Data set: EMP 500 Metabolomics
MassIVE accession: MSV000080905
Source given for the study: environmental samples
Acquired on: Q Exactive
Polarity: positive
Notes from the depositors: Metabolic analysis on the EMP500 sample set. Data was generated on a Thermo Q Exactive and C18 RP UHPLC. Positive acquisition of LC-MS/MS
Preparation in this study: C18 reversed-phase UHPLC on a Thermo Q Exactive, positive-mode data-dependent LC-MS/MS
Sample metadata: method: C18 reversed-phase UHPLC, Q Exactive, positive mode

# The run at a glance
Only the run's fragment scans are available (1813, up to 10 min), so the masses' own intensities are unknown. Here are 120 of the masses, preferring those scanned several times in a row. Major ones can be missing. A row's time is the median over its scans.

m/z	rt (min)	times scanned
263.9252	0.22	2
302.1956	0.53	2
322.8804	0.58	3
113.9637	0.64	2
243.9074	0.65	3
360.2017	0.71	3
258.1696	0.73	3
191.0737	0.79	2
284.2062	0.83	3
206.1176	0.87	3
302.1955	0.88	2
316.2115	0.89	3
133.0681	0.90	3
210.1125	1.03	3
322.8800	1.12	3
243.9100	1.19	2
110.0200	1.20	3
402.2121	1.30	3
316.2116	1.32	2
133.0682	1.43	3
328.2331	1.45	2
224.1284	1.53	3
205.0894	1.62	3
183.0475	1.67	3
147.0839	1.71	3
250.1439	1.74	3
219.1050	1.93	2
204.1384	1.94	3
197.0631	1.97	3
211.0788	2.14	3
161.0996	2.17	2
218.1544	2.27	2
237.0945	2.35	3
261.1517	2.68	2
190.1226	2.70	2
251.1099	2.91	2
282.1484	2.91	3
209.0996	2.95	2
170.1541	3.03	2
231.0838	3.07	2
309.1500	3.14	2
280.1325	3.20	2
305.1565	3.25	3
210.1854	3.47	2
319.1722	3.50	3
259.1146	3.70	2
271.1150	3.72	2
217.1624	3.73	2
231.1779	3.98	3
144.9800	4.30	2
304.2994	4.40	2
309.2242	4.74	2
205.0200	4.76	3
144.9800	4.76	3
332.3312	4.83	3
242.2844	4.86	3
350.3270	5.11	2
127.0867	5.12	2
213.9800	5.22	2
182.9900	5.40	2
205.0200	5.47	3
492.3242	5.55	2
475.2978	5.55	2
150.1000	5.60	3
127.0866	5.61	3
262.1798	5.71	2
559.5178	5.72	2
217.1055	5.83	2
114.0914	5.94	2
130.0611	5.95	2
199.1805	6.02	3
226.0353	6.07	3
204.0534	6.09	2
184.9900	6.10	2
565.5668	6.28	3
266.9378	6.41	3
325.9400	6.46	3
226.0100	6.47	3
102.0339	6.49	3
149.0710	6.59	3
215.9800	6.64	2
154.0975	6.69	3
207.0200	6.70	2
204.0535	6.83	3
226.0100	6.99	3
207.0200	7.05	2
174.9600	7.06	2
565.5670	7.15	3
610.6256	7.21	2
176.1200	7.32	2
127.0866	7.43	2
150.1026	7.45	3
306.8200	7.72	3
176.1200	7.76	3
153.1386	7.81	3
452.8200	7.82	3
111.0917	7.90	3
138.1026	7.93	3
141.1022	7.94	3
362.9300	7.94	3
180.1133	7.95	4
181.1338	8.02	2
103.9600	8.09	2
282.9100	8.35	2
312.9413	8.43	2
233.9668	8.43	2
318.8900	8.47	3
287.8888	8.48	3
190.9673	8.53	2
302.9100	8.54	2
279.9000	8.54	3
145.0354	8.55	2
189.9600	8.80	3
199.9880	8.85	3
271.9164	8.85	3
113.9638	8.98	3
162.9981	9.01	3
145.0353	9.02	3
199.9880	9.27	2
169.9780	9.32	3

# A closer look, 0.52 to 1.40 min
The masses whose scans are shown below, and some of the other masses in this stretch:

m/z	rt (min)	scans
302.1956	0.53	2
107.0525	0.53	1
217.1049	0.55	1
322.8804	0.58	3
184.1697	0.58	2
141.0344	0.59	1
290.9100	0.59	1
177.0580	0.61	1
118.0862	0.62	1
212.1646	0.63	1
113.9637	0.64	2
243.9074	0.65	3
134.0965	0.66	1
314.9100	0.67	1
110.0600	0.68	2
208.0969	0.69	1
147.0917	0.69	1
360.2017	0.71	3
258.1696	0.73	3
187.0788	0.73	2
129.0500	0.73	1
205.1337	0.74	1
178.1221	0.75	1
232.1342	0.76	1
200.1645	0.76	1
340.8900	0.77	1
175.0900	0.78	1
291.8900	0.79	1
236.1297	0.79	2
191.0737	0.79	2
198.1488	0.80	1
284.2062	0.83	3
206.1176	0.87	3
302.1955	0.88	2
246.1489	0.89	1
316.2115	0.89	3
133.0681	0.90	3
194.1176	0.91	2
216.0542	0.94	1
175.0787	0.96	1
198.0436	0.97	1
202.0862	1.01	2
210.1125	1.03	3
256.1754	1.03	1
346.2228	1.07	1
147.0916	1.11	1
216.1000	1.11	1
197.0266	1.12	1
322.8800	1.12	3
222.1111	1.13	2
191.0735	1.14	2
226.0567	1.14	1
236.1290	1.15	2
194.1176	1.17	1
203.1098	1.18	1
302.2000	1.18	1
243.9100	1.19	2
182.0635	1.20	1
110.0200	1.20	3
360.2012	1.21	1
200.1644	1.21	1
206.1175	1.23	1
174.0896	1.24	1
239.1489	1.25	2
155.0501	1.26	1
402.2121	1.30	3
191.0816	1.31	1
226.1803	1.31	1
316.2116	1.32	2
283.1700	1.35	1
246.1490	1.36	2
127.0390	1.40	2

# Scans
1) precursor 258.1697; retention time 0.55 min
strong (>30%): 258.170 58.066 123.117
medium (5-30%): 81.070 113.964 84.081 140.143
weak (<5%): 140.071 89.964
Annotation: Ion C13H24NO4+, likely [M+H]+ of C13H23NO4; structure open.
Chance of each structure for C13H23NO4 [M+H]+: 4-oxo-4-(2,2,6,6-tetramethylpiperidin-4-yl)oxybutanoic acid, CC1(C)CC(OC(=O)CCC(=O)O)CC(C)(C)N1, p=39%; COC(=O)CC(=O)OC1CC(C)(C)NC(C)(C)C1, p=7%; other, p=54%

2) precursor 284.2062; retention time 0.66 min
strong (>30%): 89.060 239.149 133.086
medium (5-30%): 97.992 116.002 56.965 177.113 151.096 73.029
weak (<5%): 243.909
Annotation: Losses from the precursor: C2H7N to 239.149. Ion C12H30NO6+, likely [M+NH4]+ of C12H26O6; structure open. Class: Organooxygen compounds.
Chance of each structure for C12H26O6 [M+NH4]+: 3,6,9,12,15-Pentaoxaheptadecan-1-ol, CCOCCOCCOCCOCCOCCO, p=54%; other, p=46%

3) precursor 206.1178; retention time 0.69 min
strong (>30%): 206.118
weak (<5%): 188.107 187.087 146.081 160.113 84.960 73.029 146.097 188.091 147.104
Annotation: Composition C12H16NO2+; not identified further.

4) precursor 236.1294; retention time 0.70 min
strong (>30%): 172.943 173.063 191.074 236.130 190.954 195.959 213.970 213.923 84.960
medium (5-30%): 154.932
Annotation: Best ion formula, uncertain: C13H18NO3+. This scan alone may not settle the call. Some main peaks are unassigned, so the spectrum may be mixed.

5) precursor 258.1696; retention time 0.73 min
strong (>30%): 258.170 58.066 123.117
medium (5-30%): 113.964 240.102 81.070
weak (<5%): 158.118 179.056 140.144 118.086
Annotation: Ion C13H24NO4+, likely [M+H]+ of C13H23NO4; structure open.
Chance of each structure for C13H23NO4 [M+H]+: 4-oxo-4-(2,2,6,6-tetramethylpiperidin-4-yl)oxybutanoic acid, CC1(C)CC(OC(=O)CCC(=O)O)CC(C)(C)N1, p=39%; COC(=O)CC(=O)OC1CC(C)(C)NC(C)(C)C1, p=7%; other, p=54%

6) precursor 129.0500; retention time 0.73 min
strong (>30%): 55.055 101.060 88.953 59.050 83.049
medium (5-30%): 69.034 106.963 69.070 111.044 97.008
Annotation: Small ions: 69.070 C5H9+, 55.055 C4H7+. No formula scored well. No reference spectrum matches.

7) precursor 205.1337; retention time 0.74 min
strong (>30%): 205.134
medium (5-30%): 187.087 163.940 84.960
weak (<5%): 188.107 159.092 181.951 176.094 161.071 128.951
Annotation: Losses from the precursor: NH3 to 188.107, C2H6O to 159.092. Best ion formula, uncertain: C12H17N2O+.

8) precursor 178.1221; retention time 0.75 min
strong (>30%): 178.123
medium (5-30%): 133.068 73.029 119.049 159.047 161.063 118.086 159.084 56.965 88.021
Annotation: Losses from the precursor: C3H9N to 119.049. Best ion formula, uncertain: C11H16NO+. This scan alone may not settle the call.

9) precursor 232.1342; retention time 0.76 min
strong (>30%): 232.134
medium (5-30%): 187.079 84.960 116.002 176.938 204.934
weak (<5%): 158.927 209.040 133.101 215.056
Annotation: Small ions: 133.101 C10H13+. No formula scored well. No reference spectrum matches.

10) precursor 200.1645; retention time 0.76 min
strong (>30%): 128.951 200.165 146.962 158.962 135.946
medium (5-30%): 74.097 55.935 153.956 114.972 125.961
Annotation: Best ion formula, uncertain: C11H22NO2+. Another ion of the same compound would help confirm this. Some main peaks are unassigned, so the spectrum may be mixed.

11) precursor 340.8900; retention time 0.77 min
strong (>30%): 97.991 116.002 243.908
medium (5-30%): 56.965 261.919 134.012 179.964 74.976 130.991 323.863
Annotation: Likely inorganic or metal-containing ion.

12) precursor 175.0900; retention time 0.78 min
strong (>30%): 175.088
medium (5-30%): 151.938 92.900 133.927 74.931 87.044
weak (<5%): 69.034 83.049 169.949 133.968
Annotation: Small ions: 83.049 C5H7O+, 69.034 C4H5O+. No formula scored well. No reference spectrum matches.

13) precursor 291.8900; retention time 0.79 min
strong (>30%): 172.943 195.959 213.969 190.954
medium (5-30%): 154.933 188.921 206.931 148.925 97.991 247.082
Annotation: Likely inorganic or metal-containing ion.

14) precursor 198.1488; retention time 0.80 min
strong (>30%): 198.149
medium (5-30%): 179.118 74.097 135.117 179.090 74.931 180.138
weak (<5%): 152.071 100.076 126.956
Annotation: Losses from the precursor: H2O to 180.138. Best ion formula, uncertain: C11H20NO2+.

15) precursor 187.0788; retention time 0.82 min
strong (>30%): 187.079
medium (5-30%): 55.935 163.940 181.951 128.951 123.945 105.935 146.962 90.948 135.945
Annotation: Reads as iron adduct ion (FeC8H19O+).

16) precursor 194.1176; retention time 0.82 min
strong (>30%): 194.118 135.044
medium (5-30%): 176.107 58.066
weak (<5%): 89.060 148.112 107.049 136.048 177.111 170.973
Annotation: Ion C11H16NO2+, likely [M]+ of C11H16NO2; structure open.
Chance of each structure for C11H16NO2 [M]+: (4-carboxyphenyl)methyl-trimethylazanium, C[N+](C)(C)Cc1ccc(C(=O)O)cc1, p=57%; (3-carboxyphenyl)methyl-trimethylazanium, C[N+](C)(C)Cc1cccc(C(=O)O)c1, p=6%; other, p=37%

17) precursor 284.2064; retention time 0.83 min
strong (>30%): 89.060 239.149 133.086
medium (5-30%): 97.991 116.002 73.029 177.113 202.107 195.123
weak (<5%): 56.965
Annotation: Ion C12H30NO6+, likely [M+NH4]+ of C12H26O6; structure open. Class: Organooxygen compounds.
Chance of each structure for C12H26O6 [M+NH4]+: 3,6,9,12,15-Pentaoxaheptadecan-1-ol, CCOCCOCCOCCOCCOCCO, p=54%; other, p=46%

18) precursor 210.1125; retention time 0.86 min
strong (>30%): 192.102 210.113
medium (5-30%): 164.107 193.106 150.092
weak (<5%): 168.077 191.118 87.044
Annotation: Ion C11H16NO3+, likely [M+H]+ of C11H15NO3; structure open.
Chance of each structure for C11H15NO3 [M+H]+: C=CC1C(O)OC=C2C(=O)N(C)CCC21, p=12%; 1-methyl-2-oxo-1-azaspiro[4.5]dec-6-ene-9-carboxylic acid, CN1C(=O)CCC12C=CCC(C(=O)O)C2, p=5%; other, p=83%

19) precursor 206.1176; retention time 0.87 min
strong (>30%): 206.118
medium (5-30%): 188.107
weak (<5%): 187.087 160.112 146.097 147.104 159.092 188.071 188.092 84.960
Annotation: Composition C12H16NO2+; not identified further.

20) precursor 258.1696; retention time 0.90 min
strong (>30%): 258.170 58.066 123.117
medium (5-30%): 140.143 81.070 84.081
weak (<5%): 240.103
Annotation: Ion C13H24NO4+, likely [M+H]+ of C13H23NO4; structure open.
Chance of each structure for C13H23NO4 [M+H]+: 4-oxo-4-(2,2,6,6-tetramethylpiperidin-4-yl)oxybutanoic acid, CC1(C)CC(OC(=O)CCC(=O)O)CC(C)(C)N1, p=39%; COC(=O)CC(=O)OC1CC(C)(C)NC(C)(C)C1, p=7%; other, p=54%

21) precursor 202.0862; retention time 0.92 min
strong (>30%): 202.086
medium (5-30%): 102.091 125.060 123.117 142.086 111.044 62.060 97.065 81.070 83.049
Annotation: Best ion formula, uncertain: C12H12NO2+. Another ion of the same compound would help confirm this.

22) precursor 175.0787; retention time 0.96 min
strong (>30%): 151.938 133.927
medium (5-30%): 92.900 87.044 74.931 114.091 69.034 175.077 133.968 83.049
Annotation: Small ions: 87.044 C4H7O2+, 83.049 C5H7O+, 69.034 C4H5O+. No formula scored well. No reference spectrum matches.

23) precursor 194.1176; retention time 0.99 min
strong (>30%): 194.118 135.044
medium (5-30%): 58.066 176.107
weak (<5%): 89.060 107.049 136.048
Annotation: Ion C11H16NO2+, likely [M]+ of C11H16NO2; structure open.
Chance of each structure for C11H16NO2 [M]+: (4-carboxyphenyl)methyl-trimethylazanium, C[N+](C)(C)Cc1ccc(C(=O)O)cc1, p=57%; (3-carboxyphenyl)methyl-trimethylazanium, C[N+](C)(C)Cc1cccc(C(=O)O)c1, p=6%; other, p=37%

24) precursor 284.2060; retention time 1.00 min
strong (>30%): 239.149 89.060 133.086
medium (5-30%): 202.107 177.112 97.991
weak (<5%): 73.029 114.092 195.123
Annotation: Ion C12H30NO6+, likely [M+NH4]+ of C12H26O6; structure open. Class: Organooxygen compounds.
Chance of each structure for C12H26O6 [M+NH4]+: 3,6,9,12,15-Pentaoxaheptadecan-1-ol, CCOCCOCCOCCOCCOCCO, p=54%; other, p=46%

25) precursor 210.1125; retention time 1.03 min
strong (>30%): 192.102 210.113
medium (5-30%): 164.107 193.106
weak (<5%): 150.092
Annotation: Ion C11H16NO3+, likely [M+H]+ of C11H15NO3; structure open.
Chance of each structure for C11H15NO3 [M+H]+: C=CC1C(O)OC=C2C(=O)N(C)CCC21, p=12%; 1-methyl-2-oxo-1-azaspiro[4.5]dec-6-ene-9-carboxylic acid, CN1C(=O)CCC12C=CCC(C(=O)O)C2, p=5%; other, p=83%

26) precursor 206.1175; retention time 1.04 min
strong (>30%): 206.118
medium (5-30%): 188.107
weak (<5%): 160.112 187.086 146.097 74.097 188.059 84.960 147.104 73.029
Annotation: Ion C12H16NO2+, likely [M+H]+ of C12H15NO2; structure open.

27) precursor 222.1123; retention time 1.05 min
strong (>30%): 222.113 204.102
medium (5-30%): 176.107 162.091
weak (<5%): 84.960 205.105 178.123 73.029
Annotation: Ion C12H16NO3+, likely [M+H]+ of C12H15NO3; structure open.

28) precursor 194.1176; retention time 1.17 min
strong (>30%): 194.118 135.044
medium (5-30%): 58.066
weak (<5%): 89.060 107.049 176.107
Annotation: Ion C11H16NO2+, likely [M]+ of C11H16NO2; structure open.
Chance of each structure for C11H16NO2 [M]+: (4-carboxyphenyl)methyl-trimethylazanium, C[N+](C)(C)Cc1ccc(C(=O)O)cc1, p=57%; (3-carboxyphenyl)methyl-trimethylazanium, C[N+](C)(C)Cc1cccc(C(=O)O)c1, p=6%; other, p=37%

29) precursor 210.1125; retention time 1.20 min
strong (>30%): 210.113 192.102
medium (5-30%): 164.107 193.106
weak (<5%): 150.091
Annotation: Ion C11H16NO3+, likely [M+H]+ of C11H15NO3; structure open.
Chance of each structure for C11H15NO3 [M+H]+: C=CC1C(O)OC=C2C(=O)N(C)CCC21, p=12%; 1-methyl-2-oxo-1-azaspiro[4.5]dec-6-ene-9-carboxylic acid, CN1C(=O)CCC12C=CCC(C(=O)O)C2, p=5%; other, p=83%

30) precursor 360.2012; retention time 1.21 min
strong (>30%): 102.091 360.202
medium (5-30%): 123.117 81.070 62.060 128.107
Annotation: Ion C17H30NO7+, likely [M+H]+ of C17H29NO7; structure open.
Chance of each structure for C17H29NO7 [M+H]+: CC1(C)CC(OC(=O)CC(CC(=O)O)C(=O)O)CC(C)(C)N1CCO (in silico), p=13%; other, p=87%

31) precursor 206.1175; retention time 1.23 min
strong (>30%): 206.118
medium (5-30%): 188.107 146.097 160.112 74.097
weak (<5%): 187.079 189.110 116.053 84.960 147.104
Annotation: Ion C12H16NO2+, likely [M+H]+ of C12H15NO2; structure open.

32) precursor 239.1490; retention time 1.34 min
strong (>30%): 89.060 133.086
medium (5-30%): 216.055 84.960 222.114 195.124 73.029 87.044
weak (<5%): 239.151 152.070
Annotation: [M+H]+ of C10H22O6; probably pentaethylene glycol, OCCOCCOCCOCCOCCO or a near isomer.
Chance of each structure for C10H22O6 [M+H]+: pentaethylene glycol, OCCOCCOCCOCCOCCO, p=42%; other, p=58%

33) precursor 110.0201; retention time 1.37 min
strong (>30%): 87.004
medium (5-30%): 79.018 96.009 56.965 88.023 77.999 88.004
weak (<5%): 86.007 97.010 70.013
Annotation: Likely inorganic or metal-containing ion. This scan alone may not settle the call.

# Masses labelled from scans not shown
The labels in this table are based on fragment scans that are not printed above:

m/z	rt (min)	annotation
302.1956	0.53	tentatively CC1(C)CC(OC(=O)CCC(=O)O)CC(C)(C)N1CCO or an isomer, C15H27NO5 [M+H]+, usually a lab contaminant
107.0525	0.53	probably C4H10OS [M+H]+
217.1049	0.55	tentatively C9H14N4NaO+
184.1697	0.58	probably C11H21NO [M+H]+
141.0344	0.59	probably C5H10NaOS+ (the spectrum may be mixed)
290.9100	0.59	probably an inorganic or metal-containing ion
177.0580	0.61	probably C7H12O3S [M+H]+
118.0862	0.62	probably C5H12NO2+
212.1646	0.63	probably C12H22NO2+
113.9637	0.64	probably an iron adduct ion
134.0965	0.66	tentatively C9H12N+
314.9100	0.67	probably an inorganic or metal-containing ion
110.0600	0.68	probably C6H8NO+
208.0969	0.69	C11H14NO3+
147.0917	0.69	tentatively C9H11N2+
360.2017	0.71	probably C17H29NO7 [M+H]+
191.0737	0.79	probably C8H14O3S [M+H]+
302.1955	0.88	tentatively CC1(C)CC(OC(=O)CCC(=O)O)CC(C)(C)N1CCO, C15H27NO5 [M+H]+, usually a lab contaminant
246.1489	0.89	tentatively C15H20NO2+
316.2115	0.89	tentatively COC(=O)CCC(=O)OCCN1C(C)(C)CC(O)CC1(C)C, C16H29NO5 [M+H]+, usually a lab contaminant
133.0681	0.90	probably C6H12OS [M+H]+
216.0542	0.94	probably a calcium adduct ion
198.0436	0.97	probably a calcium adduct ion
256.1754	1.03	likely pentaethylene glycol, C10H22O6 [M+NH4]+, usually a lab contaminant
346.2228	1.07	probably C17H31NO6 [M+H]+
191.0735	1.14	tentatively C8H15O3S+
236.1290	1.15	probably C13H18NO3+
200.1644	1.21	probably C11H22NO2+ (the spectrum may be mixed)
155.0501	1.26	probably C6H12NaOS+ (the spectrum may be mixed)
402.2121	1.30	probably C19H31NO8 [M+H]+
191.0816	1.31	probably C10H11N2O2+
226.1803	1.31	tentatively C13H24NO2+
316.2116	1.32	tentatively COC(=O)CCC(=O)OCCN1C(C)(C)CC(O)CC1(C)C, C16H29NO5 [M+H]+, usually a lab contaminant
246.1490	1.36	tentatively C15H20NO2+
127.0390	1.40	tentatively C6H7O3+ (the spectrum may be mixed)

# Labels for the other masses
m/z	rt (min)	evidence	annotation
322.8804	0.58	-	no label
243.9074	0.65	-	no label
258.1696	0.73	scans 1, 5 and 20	probably C13H23NO4 [M+H]+
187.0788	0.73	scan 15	probably an iron adduct ion
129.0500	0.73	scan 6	no label
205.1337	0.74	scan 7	tentatively C12H17N2O+
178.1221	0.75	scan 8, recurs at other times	tentatively C11H16NO+ (perhaps background, or a peak's tail)
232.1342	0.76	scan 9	no label
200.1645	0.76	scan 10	tentatively C11H22NO2+ (the spectrum may be mixed)
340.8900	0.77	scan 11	probably an inorganic or metal-containing ion
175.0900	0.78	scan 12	no label
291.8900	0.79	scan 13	probably an inorganic or metal-containing ion
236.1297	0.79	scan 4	tentatively C13H18NO3+ (the spectrum may be mixed)
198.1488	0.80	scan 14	tentatively C11H20NO2+
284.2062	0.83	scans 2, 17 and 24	probably C12H26O6 [M+NH4]+
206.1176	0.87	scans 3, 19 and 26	probably C12H15NO2 [M+H]+
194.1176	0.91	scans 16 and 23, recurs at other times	probably C11H16NO2 [M]+ (perhaps background, or a peak's tail)
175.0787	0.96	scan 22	no label
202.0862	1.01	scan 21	tentatively C12H12NO2+
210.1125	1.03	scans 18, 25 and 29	probably C11H15NO3 [M+H]+
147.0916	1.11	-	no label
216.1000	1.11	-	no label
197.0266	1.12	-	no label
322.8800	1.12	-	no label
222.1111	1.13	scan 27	probably C12H15NO3 [M+H]+
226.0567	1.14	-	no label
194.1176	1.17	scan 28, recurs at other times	probably C11H16NO2 [M]+ (perhaps background, or a peak's tail)
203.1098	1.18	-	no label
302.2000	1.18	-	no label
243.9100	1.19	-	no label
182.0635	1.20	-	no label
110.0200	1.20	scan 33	probably an inorganic or metal-containing ion
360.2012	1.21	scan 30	probably C17H29NO7 [M+H]+
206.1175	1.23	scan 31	probably C12H15NO2 [M+H]+
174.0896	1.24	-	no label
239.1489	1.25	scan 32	likely pentaethylene glycol or an isomer, C10H22O6 [M+H]+, usually a lab contaminant
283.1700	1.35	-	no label